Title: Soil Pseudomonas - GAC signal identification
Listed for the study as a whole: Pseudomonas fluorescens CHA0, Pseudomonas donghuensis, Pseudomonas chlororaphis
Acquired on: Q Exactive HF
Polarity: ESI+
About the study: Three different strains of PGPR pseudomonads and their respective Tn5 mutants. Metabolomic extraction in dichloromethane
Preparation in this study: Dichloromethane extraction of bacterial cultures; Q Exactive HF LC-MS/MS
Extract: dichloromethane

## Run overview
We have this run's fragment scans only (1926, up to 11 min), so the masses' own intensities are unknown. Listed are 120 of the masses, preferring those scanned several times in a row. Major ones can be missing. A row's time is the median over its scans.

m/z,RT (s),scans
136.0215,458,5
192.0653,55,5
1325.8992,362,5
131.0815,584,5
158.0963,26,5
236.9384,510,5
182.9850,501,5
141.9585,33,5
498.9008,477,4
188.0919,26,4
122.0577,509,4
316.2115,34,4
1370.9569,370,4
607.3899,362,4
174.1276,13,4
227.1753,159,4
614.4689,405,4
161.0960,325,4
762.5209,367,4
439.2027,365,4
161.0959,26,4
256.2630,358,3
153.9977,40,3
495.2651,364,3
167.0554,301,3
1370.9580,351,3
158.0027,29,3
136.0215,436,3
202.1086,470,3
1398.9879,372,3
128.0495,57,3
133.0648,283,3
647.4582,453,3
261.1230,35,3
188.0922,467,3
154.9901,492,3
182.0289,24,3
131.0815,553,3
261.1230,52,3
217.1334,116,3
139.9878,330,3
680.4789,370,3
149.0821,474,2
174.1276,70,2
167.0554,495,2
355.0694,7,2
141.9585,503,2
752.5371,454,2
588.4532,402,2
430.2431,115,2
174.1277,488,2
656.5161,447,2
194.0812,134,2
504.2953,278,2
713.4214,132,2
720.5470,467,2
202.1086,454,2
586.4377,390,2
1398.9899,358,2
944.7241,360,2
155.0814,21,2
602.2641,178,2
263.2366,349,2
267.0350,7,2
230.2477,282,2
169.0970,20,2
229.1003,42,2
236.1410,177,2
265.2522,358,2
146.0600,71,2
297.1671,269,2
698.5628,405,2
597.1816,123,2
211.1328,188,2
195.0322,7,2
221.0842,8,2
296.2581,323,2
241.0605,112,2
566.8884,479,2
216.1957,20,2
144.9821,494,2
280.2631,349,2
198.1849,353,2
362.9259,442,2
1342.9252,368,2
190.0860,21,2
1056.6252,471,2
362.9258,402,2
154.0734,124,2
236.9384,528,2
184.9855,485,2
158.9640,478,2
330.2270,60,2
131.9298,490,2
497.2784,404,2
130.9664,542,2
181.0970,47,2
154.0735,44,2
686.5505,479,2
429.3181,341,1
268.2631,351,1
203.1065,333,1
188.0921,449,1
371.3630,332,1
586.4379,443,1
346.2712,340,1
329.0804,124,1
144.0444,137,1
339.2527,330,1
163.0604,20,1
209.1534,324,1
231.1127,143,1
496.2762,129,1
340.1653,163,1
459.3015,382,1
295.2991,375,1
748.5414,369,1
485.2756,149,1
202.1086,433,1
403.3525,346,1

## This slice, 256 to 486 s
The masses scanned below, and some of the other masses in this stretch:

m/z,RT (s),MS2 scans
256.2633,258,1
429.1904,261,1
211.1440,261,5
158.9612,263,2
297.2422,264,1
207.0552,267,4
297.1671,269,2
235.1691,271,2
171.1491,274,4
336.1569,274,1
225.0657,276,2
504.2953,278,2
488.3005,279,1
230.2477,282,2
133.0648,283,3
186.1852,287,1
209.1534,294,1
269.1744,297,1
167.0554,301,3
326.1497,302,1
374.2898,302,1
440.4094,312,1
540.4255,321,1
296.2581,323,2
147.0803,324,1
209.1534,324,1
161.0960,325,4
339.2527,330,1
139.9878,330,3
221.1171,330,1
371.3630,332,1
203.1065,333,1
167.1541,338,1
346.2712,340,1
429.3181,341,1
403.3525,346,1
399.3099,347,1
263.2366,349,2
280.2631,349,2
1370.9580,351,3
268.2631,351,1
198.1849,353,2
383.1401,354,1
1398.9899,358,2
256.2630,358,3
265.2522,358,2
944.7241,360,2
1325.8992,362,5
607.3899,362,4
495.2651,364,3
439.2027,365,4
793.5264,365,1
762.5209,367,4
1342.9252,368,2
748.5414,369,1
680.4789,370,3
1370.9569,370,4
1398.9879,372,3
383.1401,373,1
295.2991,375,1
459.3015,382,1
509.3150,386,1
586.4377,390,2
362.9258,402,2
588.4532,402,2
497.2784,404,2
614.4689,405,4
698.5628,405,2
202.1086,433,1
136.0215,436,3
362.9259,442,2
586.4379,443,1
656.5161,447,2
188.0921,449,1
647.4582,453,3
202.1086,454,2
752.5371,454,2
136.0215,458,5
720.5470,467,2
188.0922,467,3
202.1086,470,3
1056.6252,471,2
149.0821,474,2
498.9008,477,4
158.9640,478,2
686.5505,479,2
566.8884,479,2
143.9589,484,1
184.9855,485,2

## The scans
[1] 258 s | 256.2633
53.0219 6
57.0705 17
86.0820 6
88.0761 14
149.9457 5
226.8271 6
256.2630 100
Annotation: Ion C16H34NO+, likely [M+H]+ of C16H33NO; structure open. Estimated probability 0.96.
Peaks:
256.2630 = precursor
88.0761 = C4H10NO+
57.0705 = C4H9+
Structure candidates for C16H33NO [M+H]+, most likely first:
4-Dodecylmorpholine, CCCCCCCCCCCCN1CCOCC1: 0.32
Palmitamide, CCCCCCCCCCCCCCCC(N)=O: 0.04
none of these: 0.64

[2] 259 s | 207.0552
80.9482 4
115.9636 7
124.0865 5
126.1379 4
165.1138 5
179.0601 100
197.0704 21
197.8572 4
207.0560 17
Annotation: [M+H-H2O]+ of C13H8N2O2; best candidate, uncertain: phenazine-1-carboxylic acid, O=C(O)c1cccc2nc3ccccc3nc12. Another ion of the same compound would help confirm this. Estimated probability 0.53.
Peaks:
207.0560 = precursor
179.0601 = C12H7N2+ (CO lost)

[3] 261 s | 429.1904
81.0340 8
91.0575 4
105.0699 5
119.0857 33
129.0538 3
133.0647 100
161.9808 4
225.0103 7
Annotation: Tentative composition C24H29O7+. Estimated probability 0.88.
Peaks:
133.0647 = C9H9O+
119.0857 = C9H11+
105.0699 = C8H9+
81.0340 = C5H5O+

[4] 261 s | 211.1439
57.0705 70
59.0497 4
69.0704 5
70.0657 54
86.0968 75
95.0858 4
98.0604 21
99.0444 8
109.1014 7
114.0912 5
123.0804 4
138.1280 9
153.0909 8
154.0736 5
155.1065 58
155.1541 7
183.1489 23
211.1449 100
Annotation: Ion C11H19N2O2+, likely [M+H]+ of C11H18N2O2; structure open. Estimated probability 0.99. Class: Carboxylic acids and derivatives.
Peaks:
211.1449 = precursor
183.1489 = C10H19N2O+ (CO lost)
155.1541 = C9H19N2+ (C2O2 lost)
155.1065 = C9H15O2+ (C2H4N2 lost)
153.0909 = C9H13O2+ (C2H6N2 lost)
138.1280 = C9H16N+ (C2H3NO2 lost)
123.0804 = C8H11O+ (C3H8N2O lost)
114.0912 = C6H12NO+ (C5H7NO lost)
109.1014 = C8H13+
99.0444 = C5H7O2+
98.0604 = C5H8NO+
95.0858 = C7H11+
86.0968 = C5H12N+
70.0657 = C4H8N+
69.0704 = C5H9+
59.0497 = C3H7O+
57.0705 = C4H9+
Structure candidates for C11H18N2O2 [M+H]+, most likely first:
Cyclo(proline-leucine), CC(C)CC1NC(=O)C2CCCN2C1=O: 0.44
CC(C)(C)C1C(=O)NC2CCCN2C1=O: 0.07
CC(C)(C)C1NC(=O)C2CCCN2C1=O: 0.06
none of these: 0.43

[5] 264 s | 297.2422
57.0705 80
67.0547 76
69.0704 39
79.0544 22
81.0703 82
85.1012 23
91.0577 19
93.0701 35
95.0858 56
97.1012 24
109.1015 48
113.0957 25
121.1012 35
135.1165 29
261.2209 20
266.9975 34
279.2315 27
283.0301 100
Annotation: The ion is C18H33O3+. Estimated probability 1.00.
Peaks:
279.2315 = C18H31O2+ (H2O lost)
261.2209 = C18H29O+ (2 H2O lost)
135.1165 = C10H15+
121.1012 = C9H13+
113.0957 = C7H13O+
109.1015 = C8H13+
97.1012 = C7H13+
95.0858 = C7H11+
93.0701 = C7H9+
85.1012 = C6H13+
81.0703 = C6H9+
79.0544 = C6H7+
69.0704 = C5H9+
67.0547 = C5H7+
57.0705 = C4H9+

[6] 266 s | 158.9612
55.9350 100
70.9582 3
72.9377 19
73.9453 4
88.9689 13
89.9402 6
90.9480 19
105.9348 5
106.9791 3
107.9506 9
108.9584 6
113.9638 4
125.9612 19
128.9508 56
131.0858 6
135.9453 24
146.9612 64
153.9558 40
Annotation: Reads as inorganic or metal-containing ion. Estimated probability 0.80.

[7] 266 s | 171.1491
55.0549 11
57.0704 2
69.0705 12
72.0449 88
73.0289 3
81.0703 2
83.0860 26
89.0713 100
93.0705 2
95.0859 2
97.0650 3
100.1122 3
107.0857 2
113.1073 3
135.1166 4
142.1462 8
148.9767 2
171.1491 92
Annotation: Ion C9H19N2O+, likely [M+H]+ of C9H18N2O; structure open. Estimated probability 0.89.
Peaks:
171.1491 = precursor
89.0713 = C3H9N2O+ (C6H10 lost)
83.0860 = C6H11+ (C3H8N2O lost)
72.0449 = C3H6NO+ (C6H13N lost)
69.0705 = C5H9+
55.0549 = C4H7+
Structure candidates for C9H18N2O [M+H]+, most likely first:
3-Cyclohexyl-1,1-dimethylurea, CN(C)C(=O)NC1CCCCC1: 0.27
none of these: 0.73

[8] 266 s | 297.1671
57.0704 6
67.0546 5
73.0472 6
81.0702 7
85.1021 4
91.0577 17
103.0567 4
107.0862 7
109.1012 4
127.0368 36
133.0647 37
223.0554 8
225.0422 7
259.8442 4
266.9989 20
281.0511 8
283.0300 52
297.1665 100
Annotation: Tentative composition C14H26NaO5+. Another ion of the same compound would help confirm this.

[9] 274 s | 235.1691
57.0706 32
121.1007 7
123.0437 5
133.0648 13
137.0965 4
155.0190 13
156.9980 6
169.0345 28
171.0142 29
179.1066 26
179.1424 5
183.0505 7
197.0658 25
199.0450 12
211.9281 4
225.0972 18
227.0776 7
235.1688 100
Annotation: Ion C15H23O2+, likely [M+H]+ of C15H22O2; structure open.

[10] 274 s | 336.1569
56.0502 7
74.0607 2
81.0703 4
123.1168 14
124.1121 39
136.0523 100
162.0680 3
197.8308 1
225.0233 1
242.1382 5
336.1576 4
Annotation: Tentative composition C15H27ClNO5+. Estimated probability 0.50.
Peaks:
336.1576 = precursor
242.1382 = C12H20NO4+ (C3H7ClO lost)
136.0523 = C5H11ClNO+
124.1121 = C8H14N+
123.1168 = C9H15+
81.0703 = C6H9+
56.0502 = C3H6N+
Structure candidates for C15H26ClNO5 [M+H]+, most likely first:
CC1(C)CC(OC(=O)CCC(=O)O)CC(C)(C)N1OCCCl (in silico): 0.15
none of these: 0.85

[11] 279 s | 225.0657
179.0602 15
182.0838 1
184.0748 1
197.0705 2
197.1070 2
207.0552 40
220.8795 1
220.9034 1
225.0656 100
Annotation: [M+H]+ of C13H8N2O2, probably phenazine-1-carboxylic acid, O=C(O)c1cccc2nc3ccccc3nc12. Estimated probability 0.90. Class: Diazanaphthalenes.
Peaks:
225.0656 = precursor
207.0552 = C13H7N2O+ (H2O lost)
197.0705 = C12H9N2O+ (CO lost)
179.0602 = C12H7N2+ (CH2O2 lost)
Structure candidates for C13H8N2O2 [M+H]+, most likely first:
phenazine-1-carboxylic acid, O=C(O)c1cccc2nc3ccccc3nc12: 0.90
none of these: 0.10

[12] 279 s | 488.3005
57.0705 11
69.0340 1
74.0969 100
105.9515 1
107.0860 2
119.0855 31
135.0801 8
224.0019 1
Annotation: Ranked ion formulas (unconfirmed): C28H42NO6+ 0.87. If C28H42NO6+: assigned ions: 135.0801 C9H11O+, 119.0855 C9H11+, 74.0969 C4H12N+, 57.0705 C4H9+. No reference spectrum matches.

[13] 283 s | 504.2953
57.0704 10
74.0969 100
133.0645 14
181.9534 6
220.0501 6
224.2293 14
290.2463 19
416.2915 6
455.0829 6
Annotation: By mass alone: 133.0645 C9H9O+, 74.0969 C4H12N+. Ranked ion formulas (unconfirmed): C28H42NO7+ 0.39. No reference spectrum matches.

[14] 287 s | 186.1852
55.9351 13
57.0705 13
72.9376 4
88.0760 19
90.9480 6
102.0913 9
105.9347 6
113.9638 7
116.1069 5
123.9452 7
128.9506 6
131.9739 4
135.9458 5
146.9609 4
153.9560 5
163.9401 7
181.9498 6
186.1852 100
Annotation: The ion is C11H24NO+. This scan alone may not settle the call.

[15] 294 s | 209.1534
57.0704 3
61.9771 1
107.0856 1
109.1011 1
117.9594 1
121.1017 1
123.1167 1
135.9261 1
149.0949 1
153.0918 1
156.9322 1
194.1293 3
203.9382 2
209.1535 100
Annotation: The ion is C13H21O2+. Estimated probability 0.94.
Peaks:
209.1535 = precursor
194.1293 = C12H18O2+•
153.0918 = C9H13O2+ (C4H8 lost)
123.1167 = C9H15+ (C4H6O2 lost)
121.1017 = C9H13+ (C4H8O2 lost)
109.1011 = C8H13+
107.0856 = C8H11+
57.0704 = C4H9+

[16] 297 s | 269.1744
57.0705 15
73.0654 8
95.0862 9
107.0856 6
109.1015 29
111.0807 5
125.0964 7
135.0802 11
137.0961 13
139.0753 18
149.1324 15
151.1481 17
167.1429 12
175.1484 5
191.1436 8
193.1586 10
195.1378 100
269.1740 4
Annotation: Ion C15H25O4+, likely [M+H]+ of C15H24O4; structure open. Estimated probability 0.91.
Peaks:
269.1740 = precursor
195.1378 = C12H19O2+ (C3H6O2 lost)
193.1586 = C13H21O+ (C2H4O3 lost)
191.1436 = C13H19O+ (C2H6O3 lost)
175.1484 = C13H19+ (C2H6O4 lost)
167.1429 = C11H19O+
151.1481 = C11H19+
149.1324 = C11H17+
139.0753 = C8H11O2+
137.0961 = C9H13O+
135.0802 = C9H11O+
125.0964 = C8H13O+
111.0807 = C7H11O+
109.1015 = C8H13+
107.0856 = C8H11+
95.0862 = C7H11+
73.0654 = C4H9O+
57.0705 = C4H9+

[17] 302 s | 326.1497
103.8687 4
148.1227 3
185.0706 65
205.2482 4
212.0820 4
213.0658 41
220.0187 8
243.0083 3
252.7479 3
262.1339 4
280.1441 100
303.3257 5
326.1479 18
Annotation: Ion C18H20N3O3+, likely [M+H]+ of C18H19N3O3; structure open. Estimated probability 0.99.
Peaks:
326.1479 = precursor
280.1441 = C17H18N3O+ (CH2O2 lost)
262.1339 = C17H16N3+ (CH2O2 + H2O lost)
213.0658 = C12H9N2O2+
212.0820 = C12H10N3O+
185.0706 = C11H9N2O+
Structure candidates for C18H19N3O3 [M+H]+, most likely first:
CCC(C)C(NC(=O)c1cc2c(cn1)[nH]c1ccccc12)C(=O)O: 0.05
CC(C)CC(NC(=O)c1nccc2c1[nH]c1ccccc12)C(=O)O (in silico): 0.04
CC(C)CC(NC(=O)c1cc2c(cn1)[nH]c1ccccc12)C(=O)O: 0.03
none of these: 0.88

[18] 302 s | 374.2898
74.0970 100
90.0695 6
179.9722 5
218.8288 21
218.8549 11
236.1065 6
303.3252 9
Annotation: Ion C20H40NO5+, likely [M+H]+ of C20H39NO5; structure open. Estimated probability 0.70.
Peaks:
74.0970 = C4H12N+
Structure candidates for C20H36O5 [M+NH4]+, most likely first:
PGF1alpha (LMFA03010137), CCCCCC(O)C=CC1C(O)CC(O)C1CCCCCCC(=O)O: 0.15
none of these: 0.85

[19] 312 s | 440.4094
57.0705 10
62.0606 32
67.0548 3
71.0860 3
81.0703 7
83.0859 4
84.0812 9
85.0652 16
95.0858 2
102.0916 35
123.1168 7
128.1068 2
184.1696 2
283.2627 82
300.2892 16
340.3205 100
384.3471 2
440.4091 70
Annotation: Ion C27H54NO3+, likely [M+H]+ of C27H53NO3; structure open. Estimated probability 0.98. Class: Fatty Acyls.
Peaks:
440.4091 = precursor
340.3205 = C21H42NO2+
300.2892 = C18H38NO2+
283.2627 = C18H35O2+
123.1168 = C9H15+
102.0916 = C5H12NO+
85.0652 = C5H9O+
84.0812 = C5H10N+
83.0859 = C6H11+
81.0703 = C6H9+
62.0606 = C2H8NO+
57.0705 = C4H9+
Structure candidates for C27H53NO3 [M+H]+, most likely first:
CCCCCCCCCCCCCCCC(=O)OCCN1C(C)(C)CC(O)CC1(C)C (in silico): 0.20
none of these: 0.80

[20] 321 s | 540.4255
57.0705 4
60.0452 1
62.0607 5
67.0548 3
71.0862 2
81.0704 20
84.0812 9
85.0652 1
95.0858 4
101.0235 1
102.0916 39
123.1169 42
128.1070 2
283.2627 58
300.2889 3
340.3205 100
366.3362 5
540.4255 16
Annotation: The ion is C31H58NO6+. Estimated probability 0.99. Class: Fatty Acyls.
Peaks:
540.4255 = precursor
366.3362 = C23H44NO2+
340.3205 = C21H42NO2+
283.2627 = C18H35O2+
123.1169 = C9H15+
102.0916 = C5H12NO+
95.0858 = C7H11+
84.0812 = C5H10N+
81.0704 = C6H9+
62.0607 = C2H8NO+
57.0705 = C4H9+

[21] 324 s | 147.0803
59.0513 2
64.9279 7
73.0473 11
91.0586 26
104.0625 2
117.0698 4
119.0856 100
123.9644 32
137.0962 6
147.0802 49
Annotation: The ion is C10H11O+. Estimated probability 1.00. Class: Benzene and substituted derivatives.
Peaks:
147.0802 = precursor
119.0856 = C9H11+ (CO lost)
117.0698 = C9H9+ (CH2O lost)

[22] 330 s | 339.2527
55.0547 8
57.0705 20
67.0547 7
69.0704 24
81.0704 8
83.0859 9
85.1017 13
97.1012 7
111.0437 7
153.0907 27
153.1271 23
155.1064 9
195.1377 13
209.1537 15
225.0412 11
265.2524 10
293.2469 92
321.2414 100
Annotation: Ion C20H35O4+, likely [M+H]+ of C20H34O4; structure open. Estimated probability 0.98.
Peaks:
293.2469 = C19H33O2+ (CH2O2 lost)
265.2524 = C18H33O+ (C2H2O3 lost)
209.1537 = C13H21O2+
195.1377 = C12H19O2+
155.1064 = C9H15O2+
153.1271 = C10H17O+
153.0907 = C9H13O2+
111.0437 = C6H7O2+
97.1012 = C7H13+
85.1017 = C6H13+
83.0859 = C6H11+
81.0704 = C6H9+
69.0704 = C5H9+
67.0547 = C5H7+
57.0705 = C4H9+
55.0547 = C4H7+

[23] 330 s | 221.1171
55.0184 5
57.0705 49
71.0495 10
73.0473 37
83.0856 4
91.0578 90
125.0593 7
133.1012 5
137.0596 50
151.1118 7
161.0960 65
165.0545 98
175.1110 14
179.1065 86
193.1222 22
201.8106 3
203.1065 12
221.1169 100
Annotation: Ion C13H17O3+, likely [M+H]+ of C13H16O3; structure open. Estimated probability 0.81.
Peaks:
221.1169 = precursor
203.1065 = C13H15O2+ (H2O lost)
193.1222 = C12H17O2+ (CO lost)
179.1065 = C11H15O2+ (C2H2O lost)
175.1110 = C12H15O+ (CH2O2 lost)
165.0545 = C9H9O3+ (C4H8 lost)
161.0960 = C11H13O+ (C2H4O2 lost)
151.1118 = C10H15O+ (C3H2O2 lost)
137.0596 = C8H9O2+ (C5H8O lost)
133.1012 = C10H13+ (C3H4O3 lost)
125.0593 = C7H9O2+ (C6H8O lost)
83.0856 = C6H11+
71.0495 = C4H7O+
57.0705 = C4H9+
55.0184 = C3H3O+

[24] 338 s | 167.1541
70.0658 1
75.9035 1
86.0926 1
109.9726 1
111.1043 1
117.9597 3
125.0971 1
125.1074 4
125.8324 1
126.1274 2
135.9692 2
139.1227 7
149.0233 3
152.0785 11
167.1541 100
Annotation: Tentative composition C10H19N2+.

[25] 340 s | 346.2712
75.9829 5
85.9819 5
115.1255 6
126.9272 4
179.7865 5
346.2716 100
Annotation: The ion is C20H37NNaO2+. Another ion of the same compound would help confirm this.

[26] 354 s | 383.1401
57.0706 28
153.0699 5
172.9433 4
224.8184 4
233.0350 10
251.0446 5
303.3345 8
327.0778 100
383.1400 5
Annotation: Tentatively (2-tert-butylphenyl) diphenyl phosphate, CC(C)(C)c1ccccc1OP(=O)(Oc1ccccc1)Oc1ccccc1 or a related isomer (C22H23O4P, [M+H]+). Estimated probability 0.51.
Peaks:
383.1400 = precursor
327.0778 = C18H16O4P+ (C4H8 lost)
153.0699 = C12H9+
57.0706 = C4H9+
Structure candidates for C22H23O4P [M+H]+, most likely first:
(2-tert-butylphenyl) diphenyl phosphate, CC(C)(C)c1ccccc1OP(=O)(Oc1ccccc1)Oc1ccccc1: 0.31
(4-tert-butylphenyl) diphenyl phosphate, CC(C)(C)c1ccc(OP(=O)(Oc2ccccc2)Oc2ccccc2)cc1: 0.22
none of these: 0.47

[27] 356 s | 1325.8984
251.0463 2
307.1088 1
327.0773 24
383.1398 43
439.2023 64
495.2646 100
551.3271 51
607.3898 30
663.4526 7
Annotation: [2M+H]+ of C42H63O4P, probably Tris(2,4-di-tert-butylphenyl)phosphate, CC(C)(C)c1ccc(OP(=O)(Oc2ccc(C(C)(C)C)cc2C(C)(C)C)Oc2ccc(C(C)(C)C)cc2C(C)(C)C)c(C(C)(C)C)c1. Estimated probability 0.78. Class: Organic phosphoric acids and derivatives. Another ion of the same compound would help confirm this.
Peaks:
495.2646 = C23H45O7P2+
439.2023 = C19H37O7P2+
383.1398 = C15H29O7P2+

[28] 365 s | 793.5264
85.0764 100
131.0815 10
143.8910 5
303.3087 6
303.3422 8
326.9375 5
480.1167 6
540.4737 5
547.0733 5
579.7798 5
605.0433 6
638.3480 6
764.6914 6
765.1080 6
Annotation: By mass alone: 131.0815 C5H11N2O2+, 85.0764 C4H9N2+. No confident formula. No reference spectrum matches.

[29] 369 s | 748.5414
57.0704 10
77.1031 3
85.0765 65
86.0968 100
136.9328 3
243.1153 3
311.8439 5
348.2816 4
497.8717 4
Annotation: By mass alone: 86.0968 C5H12N+, 85.0765 C4H9N2+. Commonly read as 86.0968 (leucine or isoleucine immonium), though other structures fit. No confident formula. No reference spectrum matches.

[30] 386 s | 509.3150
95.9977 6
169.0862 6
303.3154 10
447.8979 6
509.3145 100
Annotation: The ion is C30H47NaO3P+. Another ion of the same compound would help confirm this.

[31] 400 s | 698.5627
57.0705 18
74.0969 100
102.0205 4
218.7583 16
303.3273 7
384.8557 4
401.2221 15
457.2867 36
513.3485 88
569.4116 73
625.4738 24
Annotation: By mass alone: 74.0969 C4H12N+. Ranked ion formulas (unconfirmed): C44H77NO3P+ 0.25. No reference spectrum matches.

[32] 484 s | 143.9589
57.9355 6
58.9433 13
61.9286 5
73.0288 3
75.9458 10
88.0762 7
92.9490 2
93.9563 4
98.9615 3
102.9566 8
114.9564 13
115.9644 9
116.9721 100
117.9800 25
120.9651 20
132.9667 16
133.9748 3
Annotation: Reads as inorganic or metal-containing ion. Estimated probability 0.80.

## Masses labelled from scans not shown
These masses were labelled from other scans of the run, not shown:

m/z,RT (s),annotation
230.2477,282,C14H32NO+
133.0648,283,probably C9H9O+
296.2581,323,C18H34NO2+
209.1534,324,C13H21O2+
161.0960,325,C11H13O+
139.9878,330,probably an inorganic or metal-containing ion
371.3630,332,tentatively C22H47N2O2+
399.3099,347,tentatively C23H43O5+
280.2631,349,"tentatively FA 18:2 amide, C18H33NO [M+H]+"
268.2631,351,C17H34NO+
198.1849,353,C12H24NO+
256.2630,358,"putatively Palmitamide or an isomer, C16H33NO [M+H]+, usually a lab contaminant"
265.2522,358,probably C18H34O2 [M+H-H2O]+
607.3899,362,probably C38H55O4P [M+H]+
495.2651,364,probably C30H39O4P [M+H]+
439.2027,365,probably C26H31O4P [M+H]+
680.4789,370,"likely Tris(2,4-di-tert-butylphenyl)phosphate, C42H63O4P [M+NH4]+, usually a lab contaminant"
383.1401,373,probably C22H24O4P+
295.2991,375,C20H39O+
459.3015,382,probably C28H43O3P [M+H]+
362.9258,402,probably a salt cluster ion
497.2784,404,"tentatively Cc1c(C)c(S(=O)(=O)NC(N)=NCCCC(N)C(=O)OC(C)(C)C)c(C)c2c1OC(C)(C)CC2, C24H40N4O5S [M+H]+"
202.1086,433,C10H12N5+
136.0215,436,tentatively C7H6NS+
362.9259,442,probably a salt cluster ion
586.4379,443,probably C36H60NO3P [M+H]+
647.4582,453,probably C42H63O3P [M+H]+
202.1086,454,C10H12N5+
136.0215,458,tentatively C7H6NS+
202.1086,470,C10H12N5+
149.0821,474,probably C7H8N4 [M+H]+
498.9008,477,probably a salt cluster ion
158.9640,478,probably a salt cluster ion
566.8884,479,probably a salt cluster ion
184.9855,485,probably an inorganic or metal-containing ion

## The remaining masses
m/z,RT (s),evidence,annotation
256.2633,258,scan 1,probably C16H33NO [M+H]+
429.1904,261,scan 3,tentatively C24H29O7+
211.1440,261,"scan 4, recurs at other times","probably C11H18N2O2 [M+H]+ (perhaps background, or a peak's tail)"
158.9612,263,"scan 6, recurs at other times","probably an inorganic or metal-containing ion (perhaps background, or a peak's tail)"
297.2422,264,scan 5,C18H33O3+
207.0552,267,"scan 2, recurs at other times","tentatively phenazine-1-carboxylic acid, C13H8N2O2 [M+H-H2O]+ (perhaps background, or a peak's tail)"
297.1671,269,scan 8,tentatively C14H26NaO5+
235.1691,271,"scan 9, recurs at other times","probably C15H22O2 [M+H]+ (perhaps background, or a peak's tail)"
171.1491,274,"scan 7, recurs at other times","probably C9H18N2O [M+H]+ (perhaps background, or a peak's tail)"
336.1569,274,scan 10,tentatively C15H27ClNO5+
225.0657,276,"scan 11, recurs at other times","likely phenazine-1-carboxylic acid, C13H8N2O2 [M+H]+ (perhaps background, or a peak's tail)"
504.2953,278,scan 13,unknown
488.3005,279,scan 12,unknown
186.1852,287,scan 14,probably C11H24NO+
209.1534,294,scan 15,C13H21O2+
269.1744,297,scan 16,probably C15H24O4 [M+H]+
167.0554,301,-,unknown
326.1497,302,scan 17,probably C18H19N3O3 [M+H]+
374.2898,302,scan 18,probably C20H39NO5 [M+H]+
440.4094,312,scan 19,probably C27H53NO3 [M+H]+
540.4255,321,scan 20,C31H58NO6+
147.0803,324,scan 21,C10H11O+
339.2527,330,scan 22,probably C20H34O4 [M+H]+
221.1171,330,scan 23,probably C13H16O3 [M+H]+
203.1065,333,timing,probably [M+H-H2O]+ of the molecule that gives 221.1171 (C13H16O3)
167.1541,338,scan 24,tentatively C10H19N2+
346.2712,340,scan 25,probably C20H37NNaO2+
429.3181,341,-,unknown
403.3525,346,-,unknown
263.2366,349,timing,probably [M+H-NH3]+ of the molecule that gives 280.2631 (tentatively FA 18:2 amide)
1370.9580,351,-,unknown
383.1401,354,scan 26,"tentatively (2-tert-butylphenyl) diphenyl phosphate or an isomer, C22H23O4P [M+H]+, usually a lab contaminant"
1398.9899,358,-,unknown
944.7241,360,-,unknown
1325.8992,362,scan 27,"likely Tris(2,4-di-tert-butylphenyl)phosphate, C42H63O4P [2M+H]+, usually a lab contaminant"
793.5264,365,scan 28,unknown
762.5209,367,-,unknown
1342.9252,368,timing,"probably [2M+NH4]+ of the molecule that gives 680.4789 (likely Tris(2,4-di-tert-butylphenyl)phosphate), usually a lab contaminant"
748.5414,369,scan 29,unknown
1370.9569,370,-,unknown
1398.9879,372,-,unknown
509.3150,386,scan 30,probably C30H47NaO3P+
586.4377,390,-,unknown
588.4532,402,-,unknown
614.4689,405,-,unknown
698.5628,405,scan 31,unknown
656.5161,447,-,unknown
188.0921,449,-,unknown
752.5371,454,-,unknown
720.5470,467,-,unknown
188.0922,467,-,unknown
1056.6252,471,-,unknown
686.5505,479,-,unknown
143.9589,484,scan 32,probably an inorganic or metal-containing ion

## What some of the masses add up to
- At 330 s, 2 masses probably come from one molecule, C13H16O3: 221.1171 [M+H]+ and 203.1065 [M+H-H2O]+.
- At 349 s, 2 masses probably come from one molecule, tentatively FA 18:2 amide (C18H33NO): 280.2631 [M+H]+ and 263.2366 [M+H-NH3]+.
- At 370 s, 2 masses probably come from one molecule, likely Tris(2,4-di-tert-butylphenyl)phosphate (C42H63O4P), usually a lab contaminant: 680.4789 [M+NH4]+ and 1342.9252 [2M+NH4]+.